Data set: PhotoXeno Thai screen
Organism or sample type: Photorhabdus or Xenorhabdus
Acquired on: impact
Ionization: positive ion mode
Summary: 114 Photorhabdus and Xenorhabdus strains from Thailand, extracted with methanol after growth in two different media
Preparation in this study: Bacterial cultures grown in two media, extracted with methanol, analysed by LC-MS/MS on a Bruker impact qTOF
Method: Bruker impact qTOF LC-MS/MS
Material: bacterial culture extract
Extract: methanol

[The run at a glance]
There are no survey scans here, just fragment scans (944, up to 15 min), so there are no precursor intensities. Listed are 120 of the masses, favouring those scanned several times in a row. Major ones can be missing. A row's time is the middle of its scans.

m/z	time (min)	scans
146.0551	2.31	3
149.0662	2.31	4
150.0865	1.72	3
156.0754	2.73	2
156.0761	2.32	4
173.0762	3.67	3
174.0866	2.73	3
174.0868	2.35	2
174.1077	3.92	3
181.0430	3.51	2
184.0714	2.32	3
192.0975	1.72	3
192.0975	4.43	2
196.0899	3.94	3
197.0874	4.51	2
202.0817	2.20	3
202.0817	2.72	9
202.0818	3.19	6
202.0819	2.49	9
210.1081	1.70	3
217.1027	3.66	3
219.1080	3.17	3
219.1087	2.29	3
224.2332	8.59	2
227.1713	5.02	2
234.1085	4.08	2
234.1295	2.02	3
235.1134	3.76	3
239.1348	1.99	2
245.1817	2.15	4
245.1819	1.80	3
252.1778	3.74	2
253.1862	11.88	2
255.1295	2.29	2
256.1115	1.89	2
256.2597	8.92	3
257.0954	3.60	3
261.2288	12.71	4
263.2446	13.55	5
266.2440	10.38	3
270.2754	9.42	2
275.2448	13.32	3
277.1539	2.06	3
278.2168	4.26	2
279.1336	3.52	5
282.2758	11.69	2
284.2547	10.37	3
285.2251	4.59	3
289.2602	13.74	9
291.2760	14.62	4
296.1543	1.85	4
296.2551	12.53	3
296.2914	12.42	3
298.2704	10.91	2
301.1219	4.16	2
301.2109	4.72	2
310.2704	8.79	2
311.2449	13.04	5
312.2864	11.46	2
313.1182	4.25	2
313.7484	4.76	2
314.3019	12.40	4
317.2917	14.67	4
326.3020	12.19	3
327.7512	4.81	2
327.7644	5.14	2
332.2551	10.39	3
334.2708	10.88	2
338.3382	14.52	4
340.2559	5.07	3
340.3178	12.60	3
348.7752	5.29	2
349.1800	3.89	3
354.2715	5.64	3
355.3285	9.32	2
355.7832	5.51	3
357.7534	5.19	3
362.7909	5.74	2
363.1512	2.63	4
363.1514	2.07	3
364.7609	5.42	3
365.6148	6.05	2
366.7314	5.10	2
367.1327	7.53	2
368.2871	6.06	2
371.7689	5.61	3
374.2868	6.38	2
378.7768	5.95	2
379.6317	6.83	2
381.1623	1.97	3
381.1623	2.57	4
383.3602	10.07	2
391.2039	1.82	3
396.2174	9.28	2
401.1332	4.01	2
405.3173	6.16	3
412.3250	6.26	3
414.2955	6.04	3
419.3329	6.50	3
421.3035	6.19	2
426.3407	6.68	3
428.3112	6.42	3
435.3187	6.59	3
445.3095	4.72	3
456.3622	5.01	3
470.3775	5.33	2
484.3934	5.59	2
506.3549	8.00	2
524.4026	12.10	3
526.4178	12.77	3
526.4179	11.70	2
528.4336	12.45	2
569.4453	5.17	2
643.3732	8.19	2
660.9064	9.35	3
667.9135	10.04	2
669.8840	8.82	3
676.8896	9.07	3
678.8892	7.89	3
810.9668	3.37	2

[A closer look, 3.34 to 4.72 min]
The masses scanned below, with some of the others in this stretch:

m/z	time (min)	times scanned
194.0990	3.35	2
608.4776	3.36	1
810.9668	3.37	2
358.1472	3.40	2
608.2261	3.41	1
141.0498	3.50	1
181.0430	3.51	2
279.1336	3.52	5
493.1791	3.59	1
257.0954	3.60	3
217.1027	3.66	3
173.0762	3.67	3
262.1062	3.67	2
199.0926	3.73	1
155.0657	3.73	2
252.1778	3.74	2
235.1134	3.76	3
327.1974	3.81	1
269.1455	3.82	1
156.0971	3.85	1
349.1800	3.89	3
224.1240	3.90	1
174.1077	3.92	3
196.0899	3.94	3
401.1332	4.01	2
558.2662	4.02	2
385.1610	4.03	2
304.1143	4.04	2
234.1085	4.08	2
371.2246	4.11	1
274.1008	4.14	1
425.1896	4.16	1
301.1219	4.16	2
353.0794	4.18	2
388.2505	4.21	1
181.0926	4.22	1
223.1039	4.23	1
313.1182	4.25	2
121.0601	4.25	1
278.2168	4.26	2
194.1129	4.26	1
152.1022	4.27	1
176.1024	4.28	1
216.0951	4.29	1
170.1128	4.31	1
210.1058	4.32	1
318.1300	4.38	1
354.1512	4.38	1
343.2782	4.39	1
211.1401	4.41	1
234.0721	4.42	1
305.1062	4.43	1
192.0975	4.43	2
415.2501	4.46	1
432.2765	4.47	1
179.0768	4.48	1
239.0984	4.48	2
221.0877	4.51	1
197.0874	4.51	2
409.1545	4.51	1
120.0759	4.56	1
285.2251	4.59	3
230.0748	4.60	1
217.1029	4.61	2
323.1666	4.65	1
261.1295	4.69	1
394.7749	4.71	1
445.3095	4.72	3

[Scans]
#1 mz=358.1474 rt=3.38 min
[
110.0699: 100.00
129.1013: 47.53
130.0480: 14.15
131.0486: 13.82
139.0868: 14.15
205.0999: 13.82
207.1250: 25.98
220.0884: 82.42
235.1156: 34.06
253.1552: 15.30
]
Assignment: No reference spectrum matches. Formula: undetermined.

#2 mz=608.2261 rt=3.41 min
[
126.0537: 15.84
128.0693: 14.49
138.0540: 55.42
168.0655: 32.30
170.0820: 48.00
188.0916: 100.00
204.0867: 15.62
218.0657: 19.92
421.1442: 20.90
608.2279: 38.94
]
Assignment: Composition C24H38N3O15+; not identified further.
Fragment ions: 608.2279 C24H38N3O15+ (precursor); 218.0657 C8H12NO6+; 204.0867 C8H14NO5+; 188.0916 C8H14NO4+; 170.0820 C8H12NO3+; 168.0655 C8H10NO3+; 138.0540 C7H8NO2+; 128.0693 C6H10NO2+; 126.0537 C6H8NO2+

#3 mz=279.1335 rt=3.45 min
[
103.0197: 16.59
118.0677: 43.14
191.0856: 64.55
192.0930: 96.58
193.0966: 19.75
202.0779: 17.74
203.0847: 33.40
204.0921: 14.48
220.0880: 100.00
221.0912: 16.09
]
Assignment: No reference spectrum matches. Candidate ion formulas, none certain: C11H23N2O4S+, score 0.34.

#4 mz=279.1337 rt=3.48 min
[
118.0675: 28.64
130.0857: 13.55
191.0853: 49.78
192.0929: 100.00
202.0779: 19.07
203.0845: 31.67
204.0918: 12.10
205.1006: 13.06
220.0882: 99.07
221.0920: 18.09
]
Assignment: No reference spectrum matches. Candidate ion formulas, none certain: C11H23N2O4S+, score 0.51. If right, neutral C11H22N2O4S, [M+H]+. Assuming C11H23N2O4S+: fragments: 205.1006 C8H17N2O2S+, 203.0845 C8H15N2O2S+, 191.0853 C7H15N2O2S+, 130.0857 C6H12NO2+, 118.0675 C5H12NS+.

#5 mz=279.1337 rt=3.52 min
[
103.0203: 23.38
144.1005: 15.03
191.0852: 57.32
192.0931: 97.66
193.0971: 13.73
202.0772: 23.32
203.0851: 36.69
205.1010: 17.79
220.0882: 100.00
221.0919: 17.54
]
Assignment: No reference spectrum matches. Candidate ion formulas, none certain: C11H23N2O4S+, score 0.51. If right, neutral C11H22N2O4S, [M+H]+. Assuming C11H23N2O4S+: fragment formulas: 205.1010 C8H17N2O2S+, 203.0851 C8H15N2O2S+, 191.0852 C7H15N2O2S+, 144.1005 C7H14NO2+, 103.0203 C4H7OS+.

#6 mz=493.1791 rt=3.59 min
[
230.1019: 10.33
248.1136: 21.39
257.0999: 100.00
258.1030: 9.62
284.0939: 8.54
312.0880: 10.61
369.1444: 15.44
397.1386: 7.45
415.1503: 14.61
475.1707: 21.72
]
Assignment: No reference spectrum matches. Candidate ion formulas, none certain: C23H29N2O10+, score 0.39. Mass differences fit H2O to 475.1707.

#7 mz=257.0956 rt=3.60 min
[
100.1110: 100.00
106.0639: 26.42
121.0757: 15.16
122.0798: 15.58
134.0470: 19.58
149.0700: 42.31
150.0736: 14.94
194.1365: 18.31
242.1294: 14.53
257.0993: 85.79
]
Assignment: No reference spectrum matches. Formula: undetermined. Fragments with one fitting formula: 122.0798 C4H12NO3+, 100.1110 C6H14N+.

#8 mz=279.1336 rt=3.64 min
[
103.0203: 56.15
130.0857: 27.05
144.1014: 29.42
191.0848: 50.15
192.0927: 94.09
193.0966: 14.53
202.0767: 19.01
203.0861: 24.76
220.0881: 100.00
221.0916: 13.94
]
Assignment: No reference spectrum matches. Candidate ion formulas, none certain: C11H23N2O4S+, score 0.40.

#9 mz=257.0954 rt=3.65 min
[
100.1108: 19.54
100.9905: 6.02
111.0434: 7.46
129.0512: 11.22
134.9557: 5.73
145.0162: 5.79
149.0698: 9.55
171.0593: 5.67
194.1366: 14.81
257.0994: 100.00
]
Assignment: The ion at 129.0512 would be the monomer if this is a proton-bound dimer. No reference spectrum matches. Formula: undetermined. Fragments with one fitting formula: 100.1108 C6H14N+.

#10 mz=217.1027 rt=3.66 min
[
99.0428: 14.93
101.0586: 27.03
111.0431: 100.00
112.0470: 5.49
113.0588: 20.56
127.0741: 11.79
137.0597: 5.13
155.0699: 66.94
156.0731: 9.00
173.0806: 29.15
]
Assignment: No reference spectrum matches. Candidate ion formulas, none certain: C8H18NaO5+, score 0.09.

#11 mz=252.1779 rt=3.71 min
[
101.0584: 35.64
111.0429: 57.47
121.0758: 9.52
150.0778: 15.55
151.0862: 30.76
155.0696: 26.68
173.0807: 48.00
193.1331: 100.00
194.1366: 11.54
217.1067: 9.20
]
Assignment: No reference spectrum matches. Formula: undetermined.

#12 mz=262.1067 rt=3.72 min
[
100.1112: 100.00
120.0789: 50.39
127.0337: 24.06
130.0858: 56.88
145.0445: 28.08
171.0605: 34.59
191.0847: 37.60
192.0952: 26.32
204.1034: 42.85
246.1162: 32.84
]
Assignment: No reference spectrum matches. Formula: undetermined. Fragments with one fitting formula: 100.1112 C6H14N+.

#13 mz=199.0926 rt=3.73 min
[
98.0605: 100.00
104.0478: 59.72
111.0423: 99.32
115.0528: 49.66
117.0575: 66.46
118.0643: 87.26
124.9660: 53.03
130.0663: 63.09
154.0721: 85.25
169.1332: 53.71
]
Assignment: Best ion formula, uncertain: C9H12N4Na+. Another ion of the same compound would help confirm this. Some main peaks are unassigned, so the spectrum may be mixed.

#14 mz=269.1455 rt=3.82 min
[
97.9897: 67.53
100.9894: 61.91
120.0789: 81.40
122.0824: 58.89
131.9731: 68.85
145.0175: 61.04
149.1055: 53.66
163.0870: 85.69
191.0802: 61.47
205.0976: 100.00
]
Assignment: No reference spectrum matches. Formula: undetermined.

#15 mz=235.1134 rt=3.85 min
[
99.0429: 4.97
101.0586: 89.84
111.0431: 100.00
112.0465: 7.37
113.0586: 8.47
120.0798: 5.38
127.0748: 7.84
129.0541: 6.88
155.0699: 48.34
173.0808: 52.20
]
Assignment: Best ion formula, uncertain: C9H16N4NaO2+. Another ion of the same compound would help confirm this.
Fragment ions: 127.0748 C7H11O2+; 120.0798 C8H10N+; 113.0586 C6H9O2+; 111.0431 C6H7O2+; 101.0586 C5H9O2+

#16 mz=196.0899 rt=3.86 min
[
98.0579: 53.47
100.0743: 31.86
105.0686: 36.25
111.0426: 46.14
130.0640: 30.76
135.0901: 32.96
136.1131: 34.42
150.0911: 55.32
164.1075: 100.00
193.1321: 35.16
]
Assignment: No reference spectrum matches. Formula: undetermined. Fragments with one fitting formula: 136.1131 C9H14N+.

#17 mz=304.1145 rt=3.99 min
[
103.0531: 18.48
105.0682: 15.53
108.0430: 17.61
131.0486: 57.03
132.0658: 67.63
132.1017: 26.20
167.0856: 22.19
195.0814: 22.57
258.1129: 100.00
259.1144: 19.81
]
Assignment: Best ion formula, uncertain: C16H18NO5+.
Fragment ions: 258.1129 C15H16NO3+ loss of CH2O2; 195.0814 C14H11O+; 167.0856 C13H11+; 132.0658 C5H10NO3+; 131.0486 C9H7O+; 108.0430 C6H6NO+; 105.0682 C8H9+; 103.0531 C8H7+

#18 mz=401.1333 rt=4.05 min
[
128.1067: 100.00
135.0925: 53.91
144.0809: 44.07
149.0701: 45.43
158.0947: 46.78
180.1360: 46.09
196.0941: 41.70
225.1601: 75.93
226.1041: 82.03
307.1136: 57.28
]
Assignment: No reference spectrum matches. Candidate ion formulas, none certain: C20H21N2O7+, score 0.14.

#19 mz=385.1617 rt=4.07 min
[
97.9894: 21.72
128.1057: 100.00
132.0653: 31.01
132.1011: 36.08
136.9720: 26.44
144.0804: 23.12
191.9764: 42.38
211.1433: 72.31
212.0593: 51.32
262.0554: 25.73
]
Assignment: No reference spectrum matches. Formula: undetermined. Fragments with one fitting formula: 144.0804 C10H10N+.

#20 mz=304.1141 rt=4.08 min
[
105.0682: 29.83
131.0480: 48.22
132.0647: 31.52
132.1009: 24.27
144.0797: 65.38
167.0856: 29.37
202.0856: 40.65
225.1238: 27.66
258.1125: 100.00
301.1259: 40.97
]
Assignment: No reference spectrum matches. Candidate ion formulas, none certain: C16H18NO5+, score 0.54. If right, neutral C16H17NO5, [M+H]+. Assuming C16H18NO5+: peaks explained: 258.1125 C15H16NO3+, 202.0856 C12H12NO2+, 167.0856 C13H11+, 144.0797 C10H10N+, 132.0647 C5H10NO3+, 131.0480 C9H7O+, 105.0682 C8H9+.

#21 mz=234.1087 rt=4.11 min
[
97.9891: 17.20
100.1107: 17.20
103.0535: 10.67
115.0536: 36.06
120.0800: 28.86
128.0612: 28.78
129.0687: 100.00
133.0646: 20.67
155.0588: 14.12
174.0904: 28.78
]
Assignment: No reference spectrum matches. Candidate ion formulas, none certain: C13H16NO3+, score 0.17. Fragments with one fitting formula: 100.1107 C6H14N+.

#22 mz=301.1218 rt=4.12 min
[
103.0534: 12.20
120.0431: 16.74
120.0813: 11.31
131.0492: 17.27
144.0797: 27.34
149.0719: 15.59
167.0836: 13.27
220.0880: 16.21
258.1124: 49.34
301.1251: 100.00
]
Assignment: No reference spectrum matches. Formula: undetermined.

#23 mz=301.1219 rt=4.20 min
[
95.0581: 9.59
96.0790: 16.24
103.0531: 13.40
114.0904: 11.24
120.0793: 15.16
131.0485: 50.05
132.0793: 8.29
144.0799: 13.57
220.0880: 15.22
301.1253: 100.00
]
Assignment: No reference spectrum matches. Formula: undetermined.

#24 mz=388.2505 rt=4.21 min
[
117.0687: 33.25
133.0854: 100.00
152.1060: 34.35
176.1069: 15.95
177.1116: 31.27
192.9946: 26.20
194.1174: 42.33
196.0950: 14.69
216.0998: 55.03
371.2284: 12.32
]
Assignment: Best ion formula, uncertain: C16H38NO9+.
Fragment ions: 371.2284 C16H35O9+ loss of NH3; 196.0950 C10H14NO3+; 194.1174 C11H16NO2+; 177.1116 C8H17O4+; 176.1069 C11H14NO+; 152.1060 C9H14NO+; 133.0854 C6H13O3+; 117.0687 C9H9+

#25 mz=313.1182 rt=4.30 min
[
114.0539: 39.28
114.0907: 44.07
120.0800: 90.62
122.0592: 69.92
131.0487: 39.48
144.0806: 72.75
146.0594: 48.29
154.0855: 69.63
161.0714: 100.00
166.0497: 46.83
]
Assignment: Best ion formula, uncertain: C14H21N2O4S+. This scan alone may not settle the call.
Fragment ions: 166.0497 C8H8NO3+; 161.0714 C9H9N2O+; 154.0855 C8H12NO2+; 146.0594 C9H8NO+; 144.0806 C10H10N+; 131.0487 C9H7O+; 122.0592 C7H8NO+; 120.0800 C8H10N+; 114.0907 C6H12NO+; 114.0539 C5H8NO2+

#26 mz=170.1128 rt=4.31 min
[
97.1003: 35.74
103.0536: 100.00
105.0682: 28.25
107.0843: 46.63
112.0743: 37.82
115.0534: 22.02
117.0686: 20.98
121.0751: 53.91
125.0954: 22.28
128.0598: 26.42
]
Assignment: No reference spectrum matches. Formula: undetermined. Fragments with one fitting formula: 97.1003 C7H13+.

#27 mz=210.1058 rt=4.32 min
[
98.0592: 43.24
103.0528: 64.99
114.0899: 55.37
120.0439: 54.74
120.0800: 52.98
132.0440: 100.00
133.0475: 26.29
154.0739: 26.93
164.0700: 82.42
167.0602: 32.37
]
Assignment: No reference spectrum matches. Formula: undetermined.

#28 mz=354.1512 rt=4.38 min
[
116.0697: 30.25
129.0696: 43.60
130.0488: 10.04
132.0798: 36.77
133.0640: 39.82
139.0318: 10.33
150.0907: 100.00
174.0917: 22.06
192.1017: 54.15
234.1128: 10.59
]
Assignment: Best ion formula, uncertain: C17H24NO7+.
Fragment ions: 234.1128 C13H16NO3+; 192.1017 C11H14NO2+; 174.0917 C11H12NO+; 150.0907 C9H12NO+; 133.0640 C9H9O+; 132.0798 C9H10N+; 130.0488 C5H8NO3+; 129.0696 C10H9+; 116.0697 C5H10NO2+

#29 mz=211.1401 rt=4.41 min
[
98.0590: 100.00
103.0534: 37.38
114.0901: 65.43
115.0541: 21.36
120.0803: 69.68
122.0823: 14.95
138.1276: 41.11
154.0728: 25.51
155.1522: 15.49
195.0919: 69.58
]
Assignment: Composition C11H19N2O2+; not identified further.
Fragment ions: 155.1522 C9H19N2+ loss of C2O2; 138.1276 C9H16N+ loss of C2H3NO2; 120.0803 C8H10N+ loss of C3H9NO2; 115.0541 C9H7+; 114.0901 C6H12NO+ loss of C5H7NO; 103.0534 C8H7+; 98.0590 C5H8NO+

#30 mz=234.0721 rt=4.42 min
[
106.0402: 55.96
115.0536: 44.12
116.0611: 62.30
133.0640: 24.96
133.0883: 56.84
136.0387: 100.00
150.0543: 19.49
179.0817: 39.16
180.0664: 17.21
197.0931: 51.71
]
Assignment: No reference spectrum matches. Candidate ion formulas, none certain: C12H12NO4+, score 0.29.

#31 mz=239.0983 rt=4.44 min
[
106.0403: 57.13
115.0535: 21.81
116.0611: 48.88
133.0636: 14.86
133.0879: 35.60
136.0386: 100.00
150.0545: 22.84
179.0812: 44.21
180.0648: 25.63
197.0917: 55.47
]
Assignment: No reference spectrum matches. Candidate ion formulas, none certain: C11H15N2O4+, score 0.12.

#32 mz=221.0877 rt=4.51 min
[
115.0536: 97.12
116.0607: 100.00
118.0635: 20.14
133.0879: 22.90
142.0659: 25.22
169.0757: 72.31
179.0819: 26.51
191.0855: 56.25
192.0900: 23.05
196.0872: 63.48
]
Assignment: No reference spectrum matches. Candidate ion formulas, none certain: C9H12F3N2O+, score 0.12.

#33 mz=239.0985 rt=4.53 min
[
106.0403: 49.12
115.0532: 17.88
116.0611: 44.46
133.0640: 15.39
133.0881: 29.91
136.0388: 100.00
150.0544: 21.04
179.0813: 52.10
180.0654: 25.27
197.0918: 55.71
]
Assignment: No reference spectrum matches. Candidate ion formulas, none certain: C11H15N2O4+, score 0.57. If right, neutral C11H14N2O4, [M+H]+. Assuming C11H15N2O4+: fragments: 197.0918 C9H13N2O3+, 180.0654 C9H10NO3+, 179.0813 C9H11N2O2+, 150.0544 C8H8NO2+, 136.0388 C7H6NO2+, 133.0640 C9H9O+, 115.0532 C9H7+.

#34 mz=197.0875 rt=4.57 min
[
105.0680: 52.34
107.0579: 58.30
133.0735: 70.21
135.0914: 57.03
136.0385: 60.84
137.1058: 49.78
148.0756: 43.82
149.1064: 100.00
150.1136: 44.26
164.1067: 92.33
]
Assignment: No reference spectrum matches. Formula: undetermined. Mass differences fit CH2O2 + H2O to 133.0735.

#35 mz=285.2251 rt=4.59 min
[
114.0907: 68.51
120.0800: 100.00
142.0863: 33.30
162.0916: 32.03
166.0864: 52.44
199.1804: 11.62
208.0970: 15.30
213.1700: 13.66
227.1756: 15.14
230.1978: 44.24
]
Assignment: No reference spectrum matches. Candidate ion formulas, none certain: C14H29N4O2+, score 0.11.

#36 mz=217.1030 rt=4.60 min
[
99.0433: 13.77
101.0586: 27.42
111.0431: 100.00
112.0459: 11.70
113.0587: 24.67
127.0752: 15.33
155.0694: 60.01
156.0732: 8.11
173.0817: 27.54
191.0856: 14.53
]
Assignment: [M+Na]+ of C9H14N4O; probably Azimexon, CC(C)(N1CC1C#N)N1CC1C(N)=O or a near isomer.
Ranked candidates for C9H14N4O [M+Na]+: Azimexon, CC(C)(N1CC1C#N)N1CC1C(N)=O: 0.35; something else: 0.65

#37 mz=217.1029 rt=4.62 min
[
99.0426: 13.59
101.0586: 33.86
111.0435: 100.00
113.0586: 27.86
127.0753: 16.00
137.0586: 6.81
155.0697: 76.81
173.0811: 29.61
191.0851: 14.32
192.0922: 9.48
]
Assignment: [M+Na]+ of C9H14N4O; probably Azimexon, CC(C)(N1CC1C#N)N1CC1C(N)=O or a near isomer.
Ranked candidates for C9H14N4O [M+Na]+: Azimexon, CC(C)(N1CC1C#N)N1CC1C(N)=O: 0.35; something else: 0.65

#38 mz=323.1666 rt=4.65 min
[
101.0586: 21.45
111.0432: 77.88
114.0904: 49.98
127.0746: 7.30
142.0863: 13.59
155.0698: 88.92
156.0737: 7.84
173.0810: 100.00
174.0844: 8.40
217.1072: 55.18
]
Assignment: Composition C14H27O8+; not identified further. Class: Fatty Acyls.
Fragment ions: 217.1072 C10H17O5+; 173.0810 C8H13O4+; 155.0698 C8H11O3+; 127.0746 C7H11O2+; 111.0432 C6H7O2+; 101.0586 C5H9O2+

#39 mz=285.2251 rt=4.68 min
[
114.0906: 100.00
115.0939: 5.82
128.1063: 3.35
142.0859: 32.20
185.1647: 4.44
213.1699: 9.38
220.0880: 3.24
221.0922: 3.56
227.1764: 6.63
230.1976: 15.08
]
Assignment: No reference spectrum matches. Candidate ion formulas, none certain: C14H29N4O2+, score 0.10.

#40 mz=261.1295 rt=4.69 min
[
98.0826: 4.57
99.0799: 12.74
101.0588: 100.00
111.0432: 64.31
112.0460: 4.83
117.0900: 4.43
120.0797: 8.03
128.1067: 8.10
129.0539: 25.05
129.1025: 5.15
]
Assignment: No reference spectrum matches. Formula: undetermined. Mass differences fit C6H10O5 to 99.0799.

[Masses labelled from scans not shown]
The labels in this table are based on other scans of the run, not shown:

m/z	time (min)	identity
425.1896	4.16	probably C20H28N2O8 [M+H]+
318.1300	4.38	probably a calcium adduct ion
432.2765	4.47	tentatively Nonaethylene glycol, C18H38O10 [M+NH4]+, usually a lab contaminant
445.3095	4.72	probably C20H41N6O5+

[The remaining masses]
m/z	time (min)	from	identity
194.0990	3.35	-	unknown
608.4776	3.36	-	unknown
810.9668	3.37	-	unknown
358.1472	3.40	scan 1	unknown
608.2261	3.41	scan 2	C24H38N3O15+
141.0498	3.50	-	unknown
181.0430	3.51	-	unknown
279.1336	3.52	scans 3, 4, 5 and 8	unknown
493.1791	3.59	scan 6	unknown
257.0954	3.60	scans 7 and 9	unknown
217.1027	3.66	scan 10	unknown
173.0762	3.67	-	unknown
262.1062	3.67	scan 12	unknown
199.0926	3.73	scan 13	tentatively C9H12N4Na+ (the spectrum may be mixed)
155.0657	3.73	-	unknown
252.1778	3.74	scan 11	unknown
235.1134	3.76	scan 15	tentatively C9H16N4NaO2+
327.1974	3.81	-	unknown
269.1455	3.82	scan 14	unknown
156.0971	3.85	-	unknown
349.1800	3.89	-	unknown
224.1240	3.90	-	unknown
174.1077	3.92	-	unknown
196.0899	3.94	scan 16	unknown
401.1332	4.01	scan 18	unknown
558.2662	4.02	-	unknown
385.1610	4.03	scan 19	unknown
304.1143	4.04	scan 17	tentatively C16H18NO5+
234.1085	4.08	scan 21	unknown
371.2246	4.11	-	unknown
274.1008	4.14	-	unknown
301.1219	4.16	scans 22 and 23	unknown
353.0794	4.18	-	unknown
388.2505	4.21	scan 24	tentatively C16H38NO9+
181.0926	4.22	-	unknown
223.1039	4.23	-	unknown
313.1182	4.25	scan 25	tentatively C14H21N2O4S+
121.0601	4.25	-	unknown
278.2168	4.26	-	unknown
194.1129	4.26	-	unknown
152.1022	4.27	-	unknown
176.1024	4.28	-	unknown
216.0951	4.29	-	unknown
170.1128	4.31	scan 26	unknown
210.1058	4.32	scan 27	unknown
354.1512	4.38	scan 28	tentatively C17H24NO7+
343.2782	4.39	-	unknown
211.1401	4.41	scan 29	C11H19N2O2+
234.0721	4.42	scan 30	unknown
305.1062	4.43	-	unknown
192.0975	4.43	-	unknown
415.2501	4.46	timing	probably [M+H]+ of the molecule that gives 432.2765 (tentatively Nonaethylene glycol), usually a lab contaminant
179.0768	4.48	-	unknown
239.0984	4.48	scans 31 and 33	unknown
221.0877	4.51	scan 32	unknown
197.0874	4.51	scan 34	unknown
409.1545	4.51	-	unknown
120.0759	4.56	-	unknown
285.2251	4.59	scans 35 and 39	unknown
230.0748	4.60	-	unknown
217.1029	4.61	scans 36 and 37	likely Azimexon or an isomer, C9H14N4O [M+Na]+
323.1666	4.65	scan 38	C14H27O8+
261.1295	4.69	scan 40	unknown
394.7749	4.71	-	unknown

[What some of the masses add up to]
- At 4.47 min, 2 masses probably come from one molecule, tentatively Nonaethylene glycol (C18H38O10), usually a lab contaminant: 432.2765 [M+NH4]+ and 415.2501 [M+H]+.